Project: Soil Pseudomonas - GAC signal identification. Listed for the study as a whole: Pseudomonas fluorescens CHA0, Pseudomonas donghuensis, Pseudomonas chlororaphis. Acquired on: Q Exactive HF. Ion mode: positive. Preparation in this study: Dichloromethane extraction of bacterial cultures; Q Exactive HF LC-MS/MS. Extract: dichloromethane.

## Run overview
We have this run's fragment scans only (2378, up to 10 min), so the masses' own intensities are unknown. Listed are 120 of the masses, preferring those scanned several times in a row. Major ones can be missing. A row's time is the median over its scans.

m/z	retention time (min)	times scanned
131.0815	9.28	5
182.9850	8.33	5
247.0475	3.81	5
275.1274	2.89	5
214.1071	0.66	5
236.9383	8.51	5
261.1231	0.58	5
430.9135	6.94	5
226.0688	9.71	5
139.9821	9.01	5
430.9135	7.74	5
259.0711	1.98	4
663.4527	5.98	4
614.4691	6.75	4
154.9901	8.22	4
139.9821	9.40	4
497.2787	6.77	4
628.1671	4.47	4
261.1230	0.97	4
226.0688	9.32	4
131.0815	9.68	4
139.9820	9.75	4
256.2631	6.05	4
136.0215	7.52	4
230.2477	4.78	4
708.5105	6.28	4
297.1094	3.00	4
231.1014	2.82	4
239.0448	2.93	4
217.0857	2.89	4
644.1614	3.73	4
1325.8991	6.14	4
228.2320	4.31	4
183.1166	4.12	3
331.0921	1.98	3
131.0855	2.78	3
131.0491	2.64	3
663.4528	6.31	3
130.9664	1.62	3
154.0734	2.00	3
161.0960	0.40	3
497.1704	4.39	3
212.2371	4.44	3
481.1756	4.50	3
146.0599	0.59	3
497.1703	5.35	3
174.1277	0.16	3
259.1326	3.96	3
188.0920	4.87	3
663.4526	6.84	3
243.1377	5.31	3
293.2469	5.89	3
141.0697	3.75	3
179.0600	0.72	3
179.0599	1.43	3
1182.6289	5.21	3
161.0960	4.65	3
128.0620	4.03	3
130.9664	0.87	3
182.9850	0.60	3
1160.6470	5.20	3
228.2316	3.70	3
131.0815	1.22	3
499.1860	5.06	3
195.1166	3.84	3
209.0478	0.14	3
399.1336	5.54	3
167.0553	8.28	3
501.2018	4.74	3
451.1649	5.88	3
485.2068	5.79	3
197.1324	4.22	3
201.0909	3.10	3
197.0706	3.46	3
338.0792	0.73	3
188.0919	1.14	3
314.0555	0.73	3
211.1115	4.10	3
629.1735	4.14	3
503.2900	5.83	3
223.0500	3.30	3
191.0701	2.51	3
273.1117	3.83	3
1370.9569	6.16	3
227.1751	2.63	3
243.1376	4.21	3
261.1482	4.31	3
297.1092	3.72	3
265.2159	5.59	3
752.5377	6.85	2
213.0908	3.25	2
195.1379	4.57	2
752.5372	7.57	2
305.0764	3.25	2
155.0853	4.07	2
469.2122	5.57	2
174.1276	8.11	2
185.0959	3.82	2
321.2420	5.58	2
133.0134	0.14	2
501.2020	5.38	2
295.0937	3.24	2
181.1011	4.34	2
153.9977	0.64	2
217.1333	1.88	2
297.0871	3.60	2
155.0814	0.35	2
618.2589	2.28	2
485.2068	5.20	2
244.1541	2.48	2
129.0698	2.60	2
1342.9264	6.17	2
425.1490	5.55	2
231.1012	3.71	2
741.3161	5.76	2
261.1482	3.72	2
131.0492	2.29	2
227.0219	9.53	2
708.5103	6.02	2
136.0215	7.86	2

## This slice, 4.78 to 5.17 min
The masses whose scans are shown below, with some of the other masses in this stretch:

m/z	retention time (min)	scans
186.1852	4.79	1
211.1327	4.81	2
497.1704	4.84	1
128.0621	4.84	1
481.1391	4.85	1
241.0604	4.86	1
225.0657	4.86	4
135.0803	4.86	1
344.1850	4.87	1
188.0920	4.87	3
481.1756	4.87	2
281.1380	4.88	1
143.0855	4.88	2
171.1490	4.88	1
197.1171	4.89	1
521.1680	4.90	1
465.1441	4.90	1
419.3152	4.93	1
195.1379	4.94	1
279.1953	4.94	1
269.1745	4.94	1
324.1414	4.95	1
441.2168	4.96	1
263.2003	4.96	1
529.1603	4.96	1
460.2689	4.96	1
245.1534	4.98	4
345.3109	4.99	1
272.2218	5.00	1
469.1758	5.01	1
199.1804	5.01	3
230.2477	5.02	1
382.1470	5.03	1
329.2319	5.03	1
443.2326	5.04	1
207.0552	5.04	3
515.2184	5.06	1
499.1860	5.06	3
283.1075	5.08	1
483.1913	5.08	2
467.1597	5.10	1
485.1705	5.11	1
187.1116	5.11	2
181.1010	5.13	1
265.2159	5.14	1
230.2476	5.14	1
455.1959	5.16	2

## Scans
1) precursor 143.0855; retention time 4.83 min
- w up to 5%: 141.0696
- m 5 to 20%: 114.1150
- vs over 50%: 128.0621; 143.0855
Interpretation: Composition C11H11+; not identified further. Confidence 0.97.
Peaks: 143.0855 C11H11+ (precursor); 128.0621 C10H8+•

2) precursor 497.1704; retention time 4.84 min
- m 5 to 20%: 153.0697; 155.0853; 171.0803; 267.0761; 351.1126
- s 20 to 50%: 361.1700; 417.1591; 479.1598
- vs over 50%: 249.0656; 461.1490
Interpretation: Best ion formula, uncertain: C29H25N2O6+. Confidence 0.76.
Peaks: 479.1598 C29H23N2O5+ (loss of H2O); 461.1490 C29H21N2O4+ (loss of 2 H2O); 417.1591 C28H21N2O2+ (loss of CH4O4); 361.1700 C26H21N2+; 351.1126 C23H15N2O2+; 267.0761 C15H11N2O3+; 249.0656 C15H9N2O2+; 171.0803 C12H11O+; 155.0853 C12H11+; 153.0697 C12H9+

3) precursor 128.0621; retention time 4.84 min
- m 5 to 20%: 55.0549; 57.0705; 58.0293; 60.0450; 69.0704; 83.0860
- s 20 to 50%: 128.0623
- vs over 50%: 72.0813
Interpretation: Unassigned.

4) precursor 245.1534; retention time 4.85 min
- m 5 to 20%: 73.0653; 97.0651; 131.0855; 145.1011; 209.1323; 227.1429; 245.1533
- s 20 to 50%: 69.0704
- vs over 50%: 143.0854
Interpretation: Composition C16H21O2+; not identified further. Confidence 1.00.
Peaks: 245.1533 C16H21O2+ (precursor); 227.1429 C16H19O+ (loss of H2O); 209.1323 C16H17+ (loss of 2 H2O); 145.1011 C11H13+; 143.0854 C11H11+; 131.0855 C10H11+; 97.0651 C6H9O+; 73.0653 C4H9O+; 69.0704 C5H9+

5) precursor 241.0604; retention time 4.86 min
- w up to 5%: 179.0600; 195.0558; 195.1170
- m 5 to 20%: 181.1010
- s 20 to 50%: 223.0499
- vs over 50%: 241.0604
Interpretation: Ion C13H9N2O3+, likely [M+H]+ of C13H8N2O3; structure open. Confidence 0.98. Class: Diazanaphthalenes.
Peaks: 241.0604 C13H9N2O3+ (precursor); 223.0499 C13H7N2O2+ (loss of H2O); 195.0558 C12H7N2O+ (loss of CH2O2); 179.0600 C12H7N2+ (loss of CH2O3)
Chance of each structure for C13H8N2O3 [M+H]+: 2-Hydroxyphenanzine-1-Carboxylic acid, O=C(O)c1c2[nH]c3ccccc3nc-2ccc1=O 10%; 6-hydroxyphenazine-1-carboxylic acid, O=C(O)c1cccc2nc3c(O)cccc3nc12 10%; 1,4-DPCA, O=C(O)c1c[nH]c2c(ccc3cccnc32)c1=O 7%; none of these 73%

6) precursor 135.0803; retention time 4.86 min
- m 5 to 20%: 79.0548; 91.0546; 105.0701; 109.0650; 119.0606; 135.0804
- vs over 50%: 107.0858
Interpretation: Composition C9H11O+; not identified further. Confidence 1.00. Class: Benzene and substituted derivatives.
Peaks: 135.0804 C9H11O+ (precursor); 109.0650 C7H9O+ (loss of C2H2); 107.0858 C8H11+ (loss of CO); 105.0701 C8H9+ (loss of CH2O); 91.0546 C7H7+ (loss of C2H4O); 79.0548 C6H7+ (loss of C3H4O)

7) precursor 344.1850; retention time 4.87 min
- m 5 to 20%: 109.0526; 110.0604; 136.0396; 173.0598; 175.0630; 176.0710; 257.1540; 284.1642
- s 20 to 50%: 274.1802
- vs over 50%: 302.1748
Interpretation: Composition C20H26NO4+; not identified further. Confidence 1.00.
Peaks: 302.1748 C18H24NO3+ (loss of C2H2O); 284.1642 C18H22NO2+ (loss of C2H4O2); 274.1802 C17H24NO2+ (loss of C3H2O2); 257.1540 C17H21O2+ (loss of C3H5NO2); 176.0710 C10H10NO2+; 173.0598 C11H9O2+; 136.0396 C7H6NO2+; 110.0604 C6H8NO+; 109.0526 C6H7NO+•

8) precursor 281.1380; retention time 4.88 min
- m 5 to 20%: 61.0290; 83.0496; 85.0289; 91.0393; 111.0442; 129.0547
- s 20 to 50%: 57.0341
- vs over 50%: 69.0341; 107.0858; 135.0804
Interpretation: Composition C15H21O5+; not identified further. Confidence 1.00.
Peaks: 135.0804 C9H11O+; 129.0547 C6H9O3+; 111.0442 C6H7O2+; 107.0858 C8H11+; 91.0393 C3H7O3+; 85.0289 C4H5O2+; 83.0496 C5H7O+; 69.0341 C4H5O+; 61.0290 C2H5O2+; 57.0341 C3H5O+
Chance of each structure for C15H22O6 [M+H-H2O]+: Cc1ccc(C2OC(CO)C(O)C(C(O)CO)O2)cc1C 27%; Cc1ccc(C2OCC(O)C(C(O)C(O)CO)O2)cc1C 9%; Cc1ccc(C2OCC(O)C(C(O)C(O)CO)O2)c(C)c1 7%; none of these 57%

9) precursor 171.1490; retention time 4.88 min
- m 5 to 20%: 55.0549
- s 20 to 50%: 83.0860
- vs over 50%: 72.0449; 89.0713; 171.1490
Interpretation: Ion C9H19N2O+, likely [M+H]+ of C9H18N2O; structure open. Confidence 0.90.
Peaks: 171.1490 C9H19N2O+ (precursor); 89.0713 C3H9N2O+ (loss of C6H10); 83.0860 C6H11+ (loss of C3H8N2O); 72.0449 C3H6NO+ (loss of C6H13N); 55.0549 C4H7+
Chance of each structure for C9H18N2O [M+H]+: 3-Cyclohexyl-1,1-dimethylurea, CN(C)C(=O)NC1CCCCC1 28%; none of these 72%

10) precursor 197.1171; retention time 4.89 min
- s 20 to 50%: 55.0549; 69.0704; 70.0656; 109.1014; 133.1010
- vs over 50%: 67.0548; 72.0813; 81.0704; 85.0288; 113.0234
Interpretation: Precursor loses CH2O2 + H2O to 133.1010. By mass alone: 133.1010 C10H13+, 113.0234 C5H5O3+, 109.1014 C8H13+, 85.0288 C4H5O2+, 81.0704 C6H9+, 72.0813 C4H10N+.

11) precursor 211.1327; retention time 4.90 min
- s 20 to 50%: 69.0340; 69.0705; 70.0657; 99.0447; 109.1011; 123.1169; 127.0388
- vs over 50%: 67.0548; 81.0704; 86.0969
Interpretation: By mass alone: 127.0388 C6H7O3+, 123.1169 C9H15+, 109.1011 C8H13+, 86.0969 C5H12N+, 81.0704 C6H9+, 69.0340 C4H5O+, 67.0548 C5H7+. Commonly read as 86.0969 (leucine or isoleucine immonium), though other structures fit.

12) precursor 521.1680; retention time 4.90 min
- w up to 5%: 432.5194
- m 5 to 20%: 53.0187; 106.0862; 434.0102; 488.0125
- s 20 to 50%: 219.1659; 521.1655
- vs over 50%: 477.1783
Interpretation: Ion C29H26N2NaO6+, likely [M+Na]+ of C29H26N2O6; structure open. This ion alone may not settle the call. Confidence 0.76.
Peaks: 521.1655 C29H26N2NaO6+ (precursor); 477.1783 C28H26N2NaO4+ (loss of CO2); 106.0862 C4H12NO2+

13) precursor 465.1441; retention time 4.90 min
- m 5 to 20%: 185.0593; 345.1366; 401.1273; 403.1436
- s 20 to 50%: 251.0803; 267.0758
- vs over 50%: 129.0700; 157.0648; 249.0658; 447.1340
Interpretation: Best ion formula, uncertain: C28H21N2O5+. Confidence 0.58.
Peaks: 447.1340 C28H19N2O4+ (loss of H2O); 403.1436 C27H19N2O2+ (loss of CH2O3); 401.1273 C24H19NO5+•; 267.0758 C15H11N2O3+; 249.0658 C15H9N2O2+; 185.0593 C12H9O2+; 157.0648 C11H9O+; 129.0700 C10H9+

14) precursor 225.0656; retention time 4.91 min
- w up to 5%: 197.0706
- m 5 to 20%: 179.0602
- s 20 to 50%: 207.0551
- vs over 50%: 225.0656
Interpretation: Likely phenazine-1-carboxylic acid, O=C(O)c1cccc2nc3ccccc3nc12 (C13H8N2O2, [M+H]+). Confidence 0.90. Class: Diazanaphthalenes.
Peaks: 225.0656 C13H9N2O2+ (precursor); 207.0551 C13H7N2O+ (loss of H2O); 197.0706 C12H9N2O+ (loss of CO); 179.0602 C12H7N2+ (loss of CH2O2)
Chance of each structure for C13H8N2O2 [M+H]+: phenazine-1-carboxylic acid, O=C(O)c1cccc2nc3ccccc3nc12 90%; none of these 10%

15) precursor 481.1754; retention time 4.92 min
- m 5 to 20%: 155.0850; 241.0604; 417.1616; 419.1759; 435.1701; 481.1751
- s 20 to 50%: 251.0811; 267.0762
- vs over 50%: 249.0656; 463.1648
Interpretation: Composition C29H25N2O5+; not identified further. Confidence 0.90.
Peaks: 481.1751 C29H25N2O5+ (precursor); 463.1648 C29H23N2O4+ (loss of H2O); 435.1701 C28H23N2O3+ (loss of CH2O2); 419.1759 C28H23N2O2+ (loss of CH2O3); 267.0762 C15H11N2O3+; 251.0811 C15H11N2O2+; 249.0656 C15H9N2O2+; 241.0604 C13H9N2O3+; 155.0850 C12H11+

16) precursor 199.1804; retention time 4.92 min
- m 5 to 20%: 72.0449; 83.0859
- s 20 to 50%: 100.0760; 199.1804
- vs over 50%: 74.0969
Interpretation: Ion C11H23N2O+, likely [M+H]+ of C11H22N2O; structure open. Confidence 0.96. Class: Organic carbonic acids and derivatives.
Peaks: 199.1804 C11H23N2O+ (precursor); 100.0760 C5H10NO+ (loss of C6H13N); 83.0859 C6H11+; 74.0969 C4H12N+; 72.0449 C3H6NO+
Chance of each structure for C11H22N2O [M+H]+: 3-cyclohexyl-1,1-diethylurea, CCN(CC)C(=O)NC1CCCCC1 20%; none of these 80%

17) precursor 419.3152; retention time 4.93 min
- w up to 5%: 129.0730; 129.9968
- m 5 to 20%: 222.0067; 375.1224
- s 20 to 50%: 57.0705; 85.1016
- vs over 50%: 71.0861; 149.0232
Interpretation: Ion C26H43O4+, likely [M+H]+ of C26H42O4; structure open. Confidence 0.97. Class: Benzene and substituted derivatives.
Peaks: 149.0232 C8H5O3+; 85.1016 C6H13+; 71.0861 C5H11+; 57.0705 C4H9+

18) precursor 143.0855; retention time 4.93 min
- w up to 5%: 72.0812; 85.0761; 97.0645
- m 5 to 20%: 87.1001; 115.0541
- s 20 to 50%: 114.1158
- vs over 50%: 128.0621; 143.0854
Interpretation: Composition C11H11+; not identified further. May be an in-source fragment. Confidence 0.94.
Peaks: 143.0854 C11H11+ (precursor); 128.0621 C10H8+•; 115.0541 C9H7+ (loss of C2H4)

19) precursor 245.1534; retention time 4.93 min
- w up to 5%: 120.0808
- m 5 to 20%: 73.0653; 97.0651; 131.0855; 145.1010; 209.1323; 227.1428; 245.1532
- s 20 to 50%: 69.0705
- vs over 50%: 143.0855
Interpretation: Composition C16H21O2+; not identified further. Confidence 0.99.
Peaks: 245.1532 C16H21O2+ (precursor); 227.1428 C16H19O+ (loss of H2O); 209.1323 C16H17+ (loss of 2 H2O); 145.1010 C11H13+; 143.0855 C11H11+; 131.0855 C10H11+; 97.0651 C6H9O+; 73.0653 C4H9O+; 69.0705 C5H9+

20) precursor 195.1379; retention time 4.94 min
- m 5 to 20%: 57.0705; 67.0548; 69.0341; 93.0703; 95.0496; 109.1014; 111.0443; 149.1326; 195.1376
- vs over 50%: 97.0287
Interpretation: Composition C12H19O2+; not identified further. Confidence 0.99.
Peaks: 195.1376 C12H19O2+ (precursor); 149.1326 C11H17+ (loss of CH2O2); 111.0443 C6H7O2+ (loss of C6H12); 109.1014 C8H13+ (loss of C4H6O2); 97.0287 C5H5O2+ (loss of C7H14); 95.0496 C6H7O+; 93.0703 C7H9+; 69.0341 C4H5O+; 67.0548 C5H7+; 57.0705 C4H9+

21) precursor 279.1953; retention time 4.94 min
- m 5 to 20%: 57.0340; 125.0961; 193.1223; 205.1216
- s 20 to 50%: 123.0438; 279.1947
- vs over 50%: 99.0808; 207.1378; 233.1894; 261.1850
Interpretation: Composition C17H27O3+; not identified further. Confidence 0.99.
Peaks: 279.1947 C17H27O3+ (precursor); 261.1850 C17H25O2+ (loss of H2O); 233.1894 C16H25O+ (loss of CH2O2); 207.1378 C13H19O2+ (loss of C4H8O); 205.1216 C13H17O2+ (loss of C4H10O); 193.1223 C12H17O2+ (loss of C5H10O); 125.0961 C8H13O+; 123.0438 C7H7O2+; 99.0808 C6H11O+; 57.0340 C3H5O+

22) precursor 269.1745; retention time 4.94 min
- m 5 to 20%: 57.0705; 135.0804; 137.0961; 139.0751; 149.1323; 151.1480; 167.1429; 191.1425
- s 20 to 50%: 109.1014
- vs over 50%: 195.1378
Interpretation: Ion C15H25O4+, likely [M+H]+ of C15H24O4; structure open. Confidence 0.91.
Peaks: 195.1378 C12H19O2+ (loss of C3H6O2); 191.1425 C13H19O+ (loss of C2H6O3); 167.1429 C11H19O+; 151.1480 C11H19+; 149.1323 C11H17+; 139.0751 C8H11O2+; 137.0961 C9H13O+; 135.0804 C9H11O+; 109.1014 C8H13+; 57.0705 C4H9+

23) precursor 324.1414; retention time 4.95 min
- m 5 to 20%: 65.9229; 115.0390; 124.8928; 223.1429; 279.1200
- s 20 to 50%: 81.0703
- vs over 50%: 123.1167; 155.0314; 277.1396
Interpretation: Ion C14H23NNaO6+, likely [M+Na]+ of C14H23NO6; structure open. Confidence 0.96. Class: Fatty Acyls.
Peaks: 279.1200 C13H20NaO5+ (loss of CH3NO); 155.0314 C5H8NaO4+; 123.1167 C9H15+; 115.0390 C5H7O3+; 81.0703 C6H9+

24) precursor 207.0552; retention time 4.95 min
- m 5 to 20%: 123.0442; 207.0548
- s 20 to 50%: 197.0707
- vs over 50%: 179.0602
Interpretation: C13H8N2O2, seen as [M+H-H2O]+; assigned to phenazine-1-carboxylic acid, O=C(O)c1cccc2nc3ccccc3nc12. Confidence 0.96.
Peaks: 207.0548 C13H7N2O+ (precursor); 179.0602 C12H7N2+ (loss of CO)
Chance of each structure for C13H8N2O2 [M+H-H2O]+: phenazine-1-carboxylic acid, O=C(O)c1cccc2nc3ccccc3nc12 96%; none of these 4%

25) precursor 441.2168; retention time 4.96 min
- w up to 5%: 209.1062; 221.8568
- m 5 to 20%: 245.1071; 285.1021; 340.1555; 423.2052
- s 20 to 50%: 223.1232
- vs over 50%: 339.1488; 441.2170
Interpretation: Formula C28H28N2O3 ([M+H]+), rings plus double bonds: 16. No structure assigned.
Peaks: 441.2170 C28H29N2O3+ (precursor); 339.1488 C23H19N2O+; 285.1021 C19H13N2O+; 245.1071 C17H13N2+; 223.1232 C15H15N2+

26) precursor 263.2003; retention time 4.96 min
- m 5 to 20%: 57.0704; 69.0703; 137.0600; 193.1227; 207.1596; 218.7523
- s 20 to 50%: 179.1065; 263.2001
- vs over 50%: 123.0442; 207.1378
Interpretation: Composition C17H27O2+; not identified further. Confidence 1.00.
Peaks: 263.2001 C17H27O2+ (precursor); 207.1378 C13H19O2+ (loss of C4H8); 193.1227 C12H17O2+ (loss of C5H10); 179.1065 C11H15O2+ (loss of C6H12); 137.0600 C8H9O2+; 123.0442 C7H7O2+; 69.0703 C5H9+; 57.0704 C4H9+

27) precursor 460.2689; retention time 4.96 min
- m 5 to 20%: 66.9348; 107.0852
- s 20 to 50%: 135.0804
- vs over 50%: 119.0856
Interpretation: Best ion formula, uncertain: C26H38NO6+. This scan alone may not settle the call. Confidence 0.77.
Peaks: 135.0804 C9H11O+; 119.0856 C9H11+; 107.0852 C8H11+

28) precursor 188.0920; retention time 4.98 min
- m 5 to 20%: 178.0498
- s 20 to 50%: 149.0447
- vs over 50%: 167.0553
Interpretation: Likely siloxane background ion. Confidence 0.95.

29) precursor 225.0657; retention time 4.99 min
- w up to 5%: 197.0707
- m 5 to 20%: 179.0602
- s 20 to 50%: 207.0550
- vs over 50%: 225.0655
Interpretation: Likely phenazine-1-carboxylic acid, O=C(O)c1cccc2nc3ccccc3nc12 (C13H8N2O2, [M+H]+). Confidence 0.90. Class: Diazanaphthalenes.
Peaks: 225.0655 C13H9N2O2+ (precursor); 207.0550 C13H7N2O+ (loss of H2O); 197.0707 C12H9N2O+ (loss of CO); 179.0602 C12H7N2+ (loss of CH2O2)
Chance of each structure for C13H8N2O2 [M+H]+: phenazine-1-carboxylic acid, O=C(O)c1cccc2nc3ccccc3nc12 90%; none of these 10%

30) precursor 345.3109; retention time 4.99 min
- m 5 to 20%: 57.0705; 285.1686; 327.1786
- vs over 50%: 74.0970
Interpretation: Best ion formula, uncertain: C19H41N2O3+. Confidence 0.52.
Peaks: 74.0970 C4H12N+; 57.0705 C4H9+

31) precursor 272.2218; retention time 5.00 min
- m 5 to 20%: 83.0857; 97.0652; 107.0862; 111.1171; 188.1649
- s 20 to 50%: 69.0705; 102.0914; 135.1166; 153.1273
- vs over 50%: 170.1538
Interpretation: Composition C15H30NO3+; not identified further. Confidence 1.00.
Peaks: 188.1649 C10H22NO2+ (loss of C5H8O); 170.1538 C10H20NO+; 153.1273 C10H17O+; 135.1166 C10H15+; 111.1171 C8H15+; 107.0862 C8H11+; 97.0652 C6H9O+; 83.0857 C6H11+; 69.0705 C5H9+

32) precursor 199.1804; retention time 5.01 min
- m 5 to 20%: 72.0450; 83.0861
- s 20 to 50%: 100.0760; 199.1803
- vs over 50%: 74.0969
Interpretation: Ion C11H23N2O+, likely [M+H]+ of C11H22N2O; structure open. Confidence 0.96. Class: Organic carbonic acids and derivatives.
Peaks: 199.1803 C11H23N2O+ (precursor); 100.0760 C5H10NO+ (loss of C6H13N); 83.0861 C6H11+; 74.0969 C4H12N+; 72.0450 C3H6NO+
Chance of each structure for C11H22N2O [M+H]+: 3-cyclohexyl-1,1-diethylurea, CCN(CC)C(=O)NC1CCCCC1 20%; none of these 80%

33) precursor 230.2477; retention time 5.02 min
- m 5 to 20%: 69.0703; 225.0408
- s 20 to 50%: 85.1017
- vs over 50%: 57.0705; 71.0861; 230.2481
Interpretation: Composition C14H32NO+; not identified further. Confidence 1.00.
Peaks: 230.2481 C14H32NO+ (precursor); 85.1017 C6H13+; 71.0861 C5H11+; 69.0703 C5H9+; 57.0705 C4H9+

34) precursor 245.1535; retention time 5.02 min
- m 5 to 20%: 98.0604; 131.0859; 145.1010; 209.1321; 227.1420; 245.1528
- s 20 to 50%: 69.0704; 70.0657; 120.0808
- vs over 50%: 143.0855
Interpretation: Precursor loses 2 H2O to 209.1321. By mass alone: 145.1010 C11H13+, 143.0855 C11H11+, 131.0859 C10H11+.

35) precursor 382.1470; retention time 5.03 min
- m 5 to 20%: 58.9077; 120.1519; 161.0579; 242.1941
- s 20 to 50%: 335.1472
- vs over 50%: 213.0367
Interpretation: Candidate ion formulas, none certain: C16H25NNaO8+, score 0.36; C22H24NO3S+, score 0.19.

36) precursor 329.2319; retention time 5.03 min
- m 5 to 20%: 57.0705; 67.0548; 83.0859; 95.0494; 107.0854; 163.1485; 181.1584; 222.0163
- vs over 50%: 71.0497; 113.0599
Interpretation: Composition C18H33O5+; not identified further. Confidence 0.99.
Peaks: 181.1584 C12H21O+; 163.1485 C12H19+; 113.0599 C6H9O2+; 107.0854 C8H11+; 95.0494 C6H7O+; 83.0859 C6H11+; 71.0497 C4H7O+; 67.0548 C5H7+; 57.0705 C4H9+

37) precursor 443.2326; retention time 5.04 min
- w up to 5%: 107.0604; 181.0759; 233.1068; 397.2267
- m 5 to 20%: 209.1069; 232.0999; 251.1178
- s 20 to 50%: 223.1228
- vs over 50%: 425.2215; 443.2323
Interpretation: Composition C28H31N2O3+; not identified further.

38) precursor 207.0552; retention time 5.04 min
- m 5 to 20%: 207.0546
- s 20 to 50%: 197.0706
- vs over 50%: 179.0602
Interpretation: C13H8N2O2, seen as [M+H-H2O]+; assigned to phenazine-1-carboxylic acid, O=C(O)c1cccc2nc3ccccc3nc12. Confidence 0.96.
Peaks: 207.0546 C13H7N2O+ (precursor); 179.0602 C12H7N2+ (loss of CO)
Chance of each structure for C13H8N2O2 [M+H-H2O]+: phenazine-1-carboxylic acid, O=C(O)c1cccc2nc3ccccc3nc12 96%; none of these 4%

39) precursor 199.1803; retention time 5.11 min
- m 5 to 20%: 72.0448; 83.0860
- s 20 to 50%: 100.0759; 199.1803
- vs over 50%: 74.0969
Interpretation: Ion C11H23N2O+, likely [M+H]+ of C11H22N2O; structure open. Confidence 0.96. Class: Organic carbonic acids and derivatives.
Peaks: 199.1803 C11H23N2O+ (precursor); 100.0759 C5H10NO+ (loss of C6H13N); 83.0860 C6H11+; 74.0969 C4H12N+; 72.0448 C3H6NO+
Chance of each structure for C11H22N2O [M+H]+: 3-cyclohexyl-1,1-diethylurea, CCN(CC)C(=O)NC1CCCCC1 20%; none of these 80%

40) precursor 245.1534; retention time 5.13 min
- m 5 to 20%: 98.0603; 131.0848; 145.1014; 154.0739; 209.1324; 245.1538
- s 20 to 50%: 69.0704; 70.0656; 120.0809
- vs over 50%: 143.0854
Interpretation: Precursor loses 2 H2O to 209.1324. By mass alone: 145.1014 C11H13+, 143.0854 C11H11+, 70.0656 C4H8N+. Commonly read as 70.0656 (proline immonium), though other structures fit.

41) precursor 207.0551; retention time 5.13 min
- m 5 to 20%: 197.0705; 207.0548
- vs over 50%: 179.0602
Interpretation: Likely phenazine-1-carboxylic acid, O=C(O)c1cccc2nc3ccccc3nc12 (C13H8N2O2, [M+H-H2O]+). This scan alone may not settle the call. Confidence 0.82.
Peaks: 207.0548 C13H7N2O+ (precursor); 179.0602 C12H7N2+ (loss of CO)
Chance of each structure for C13H8N2O2 [M+H-H2O]+: phenazine-1-carboxylic acid, O=C(O)c1cccc2nc3ccccc3nc12 82%; none of these 18%

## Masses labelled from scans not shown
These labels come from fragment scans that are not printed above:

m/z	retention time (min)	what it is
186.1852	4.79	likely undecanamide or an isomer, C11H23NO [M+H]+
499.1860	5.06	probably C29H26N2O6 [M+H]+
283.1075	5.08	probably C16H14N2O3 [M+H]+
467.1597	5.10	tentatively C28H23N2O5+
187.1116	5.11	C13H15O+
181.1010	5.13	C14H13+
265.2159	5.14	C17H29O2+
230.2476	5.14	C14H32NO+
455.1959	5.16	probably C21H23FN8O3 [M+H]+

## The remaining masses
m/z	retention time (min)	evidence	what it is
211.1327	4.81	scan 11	unknown
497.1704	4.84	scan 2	tentatively C29H25N2O6+
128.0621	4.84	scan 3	unknown
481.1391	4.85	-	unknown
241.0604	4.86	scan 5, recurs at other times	probably C13H8N2O3 [M+H]+ (perhaps background, or a peak's tail)
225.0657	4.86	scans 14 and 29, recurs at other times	likely phenazine-1-carboxylic acid, C13H8N2O2 [M+H]+ (perhaps background, or a peak's tail)
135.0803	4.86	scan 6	C9H11O+
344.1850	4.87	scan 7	C20H26NO4+
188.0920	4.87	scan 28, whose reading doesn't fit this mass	unknown
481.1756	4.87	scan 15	C29H25N2O5+
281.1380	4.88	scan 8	C15H21O5+
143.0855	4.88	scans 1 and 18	C11H11+
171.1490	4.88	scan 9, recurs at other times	probably C9H18N2O [M+H]+ (perhaps background, or a peak's tail)
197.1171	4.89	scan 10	unknown
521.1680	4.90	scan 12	probably C29H26N2O6 [M+Na]+
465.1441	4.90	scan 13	tentatively C28H21N2O5+
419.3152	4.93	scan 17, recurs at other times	probably C26H42O4 [M+H]+ (perhaps background, or a peak's tail)
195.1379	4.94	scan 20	C12H19O2+
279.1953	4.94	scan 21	C17H27O3+
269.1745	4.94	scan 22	probably C15H24O4 [M+H]+
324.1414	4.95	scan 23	probably C14H23NO6 [M+Na]+
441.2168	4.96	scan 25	probably C28H28N2O3 [M+H]+
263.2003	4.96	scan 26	C17H27O2+
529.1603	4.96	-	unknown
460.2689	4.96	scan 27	tentatively C26H38NO6+
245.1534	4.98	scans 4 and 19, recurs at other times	C16H21O2+ (perhaps background, or a peak's tail)
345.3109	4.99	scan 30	tentatively C19H41N2O3+
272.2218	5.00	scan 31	C15H30NO3+
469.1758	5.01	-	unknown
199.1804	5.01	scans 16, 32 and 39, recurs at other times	probably C11H22N2O [M+H]+ (perhaps background, or a peak's tail)
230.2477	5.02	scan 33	C14H32NO+
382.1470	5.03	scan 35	unknown
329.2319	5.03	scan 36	C18H33O5+
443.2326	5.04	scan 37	probably C28H31N2O3+
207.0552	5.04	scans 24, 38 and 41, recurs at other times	phenazine-1-carboxylic acid, C13H8N2O2 [M+H-H2O]+ (perhaps background, or a peak's tail)
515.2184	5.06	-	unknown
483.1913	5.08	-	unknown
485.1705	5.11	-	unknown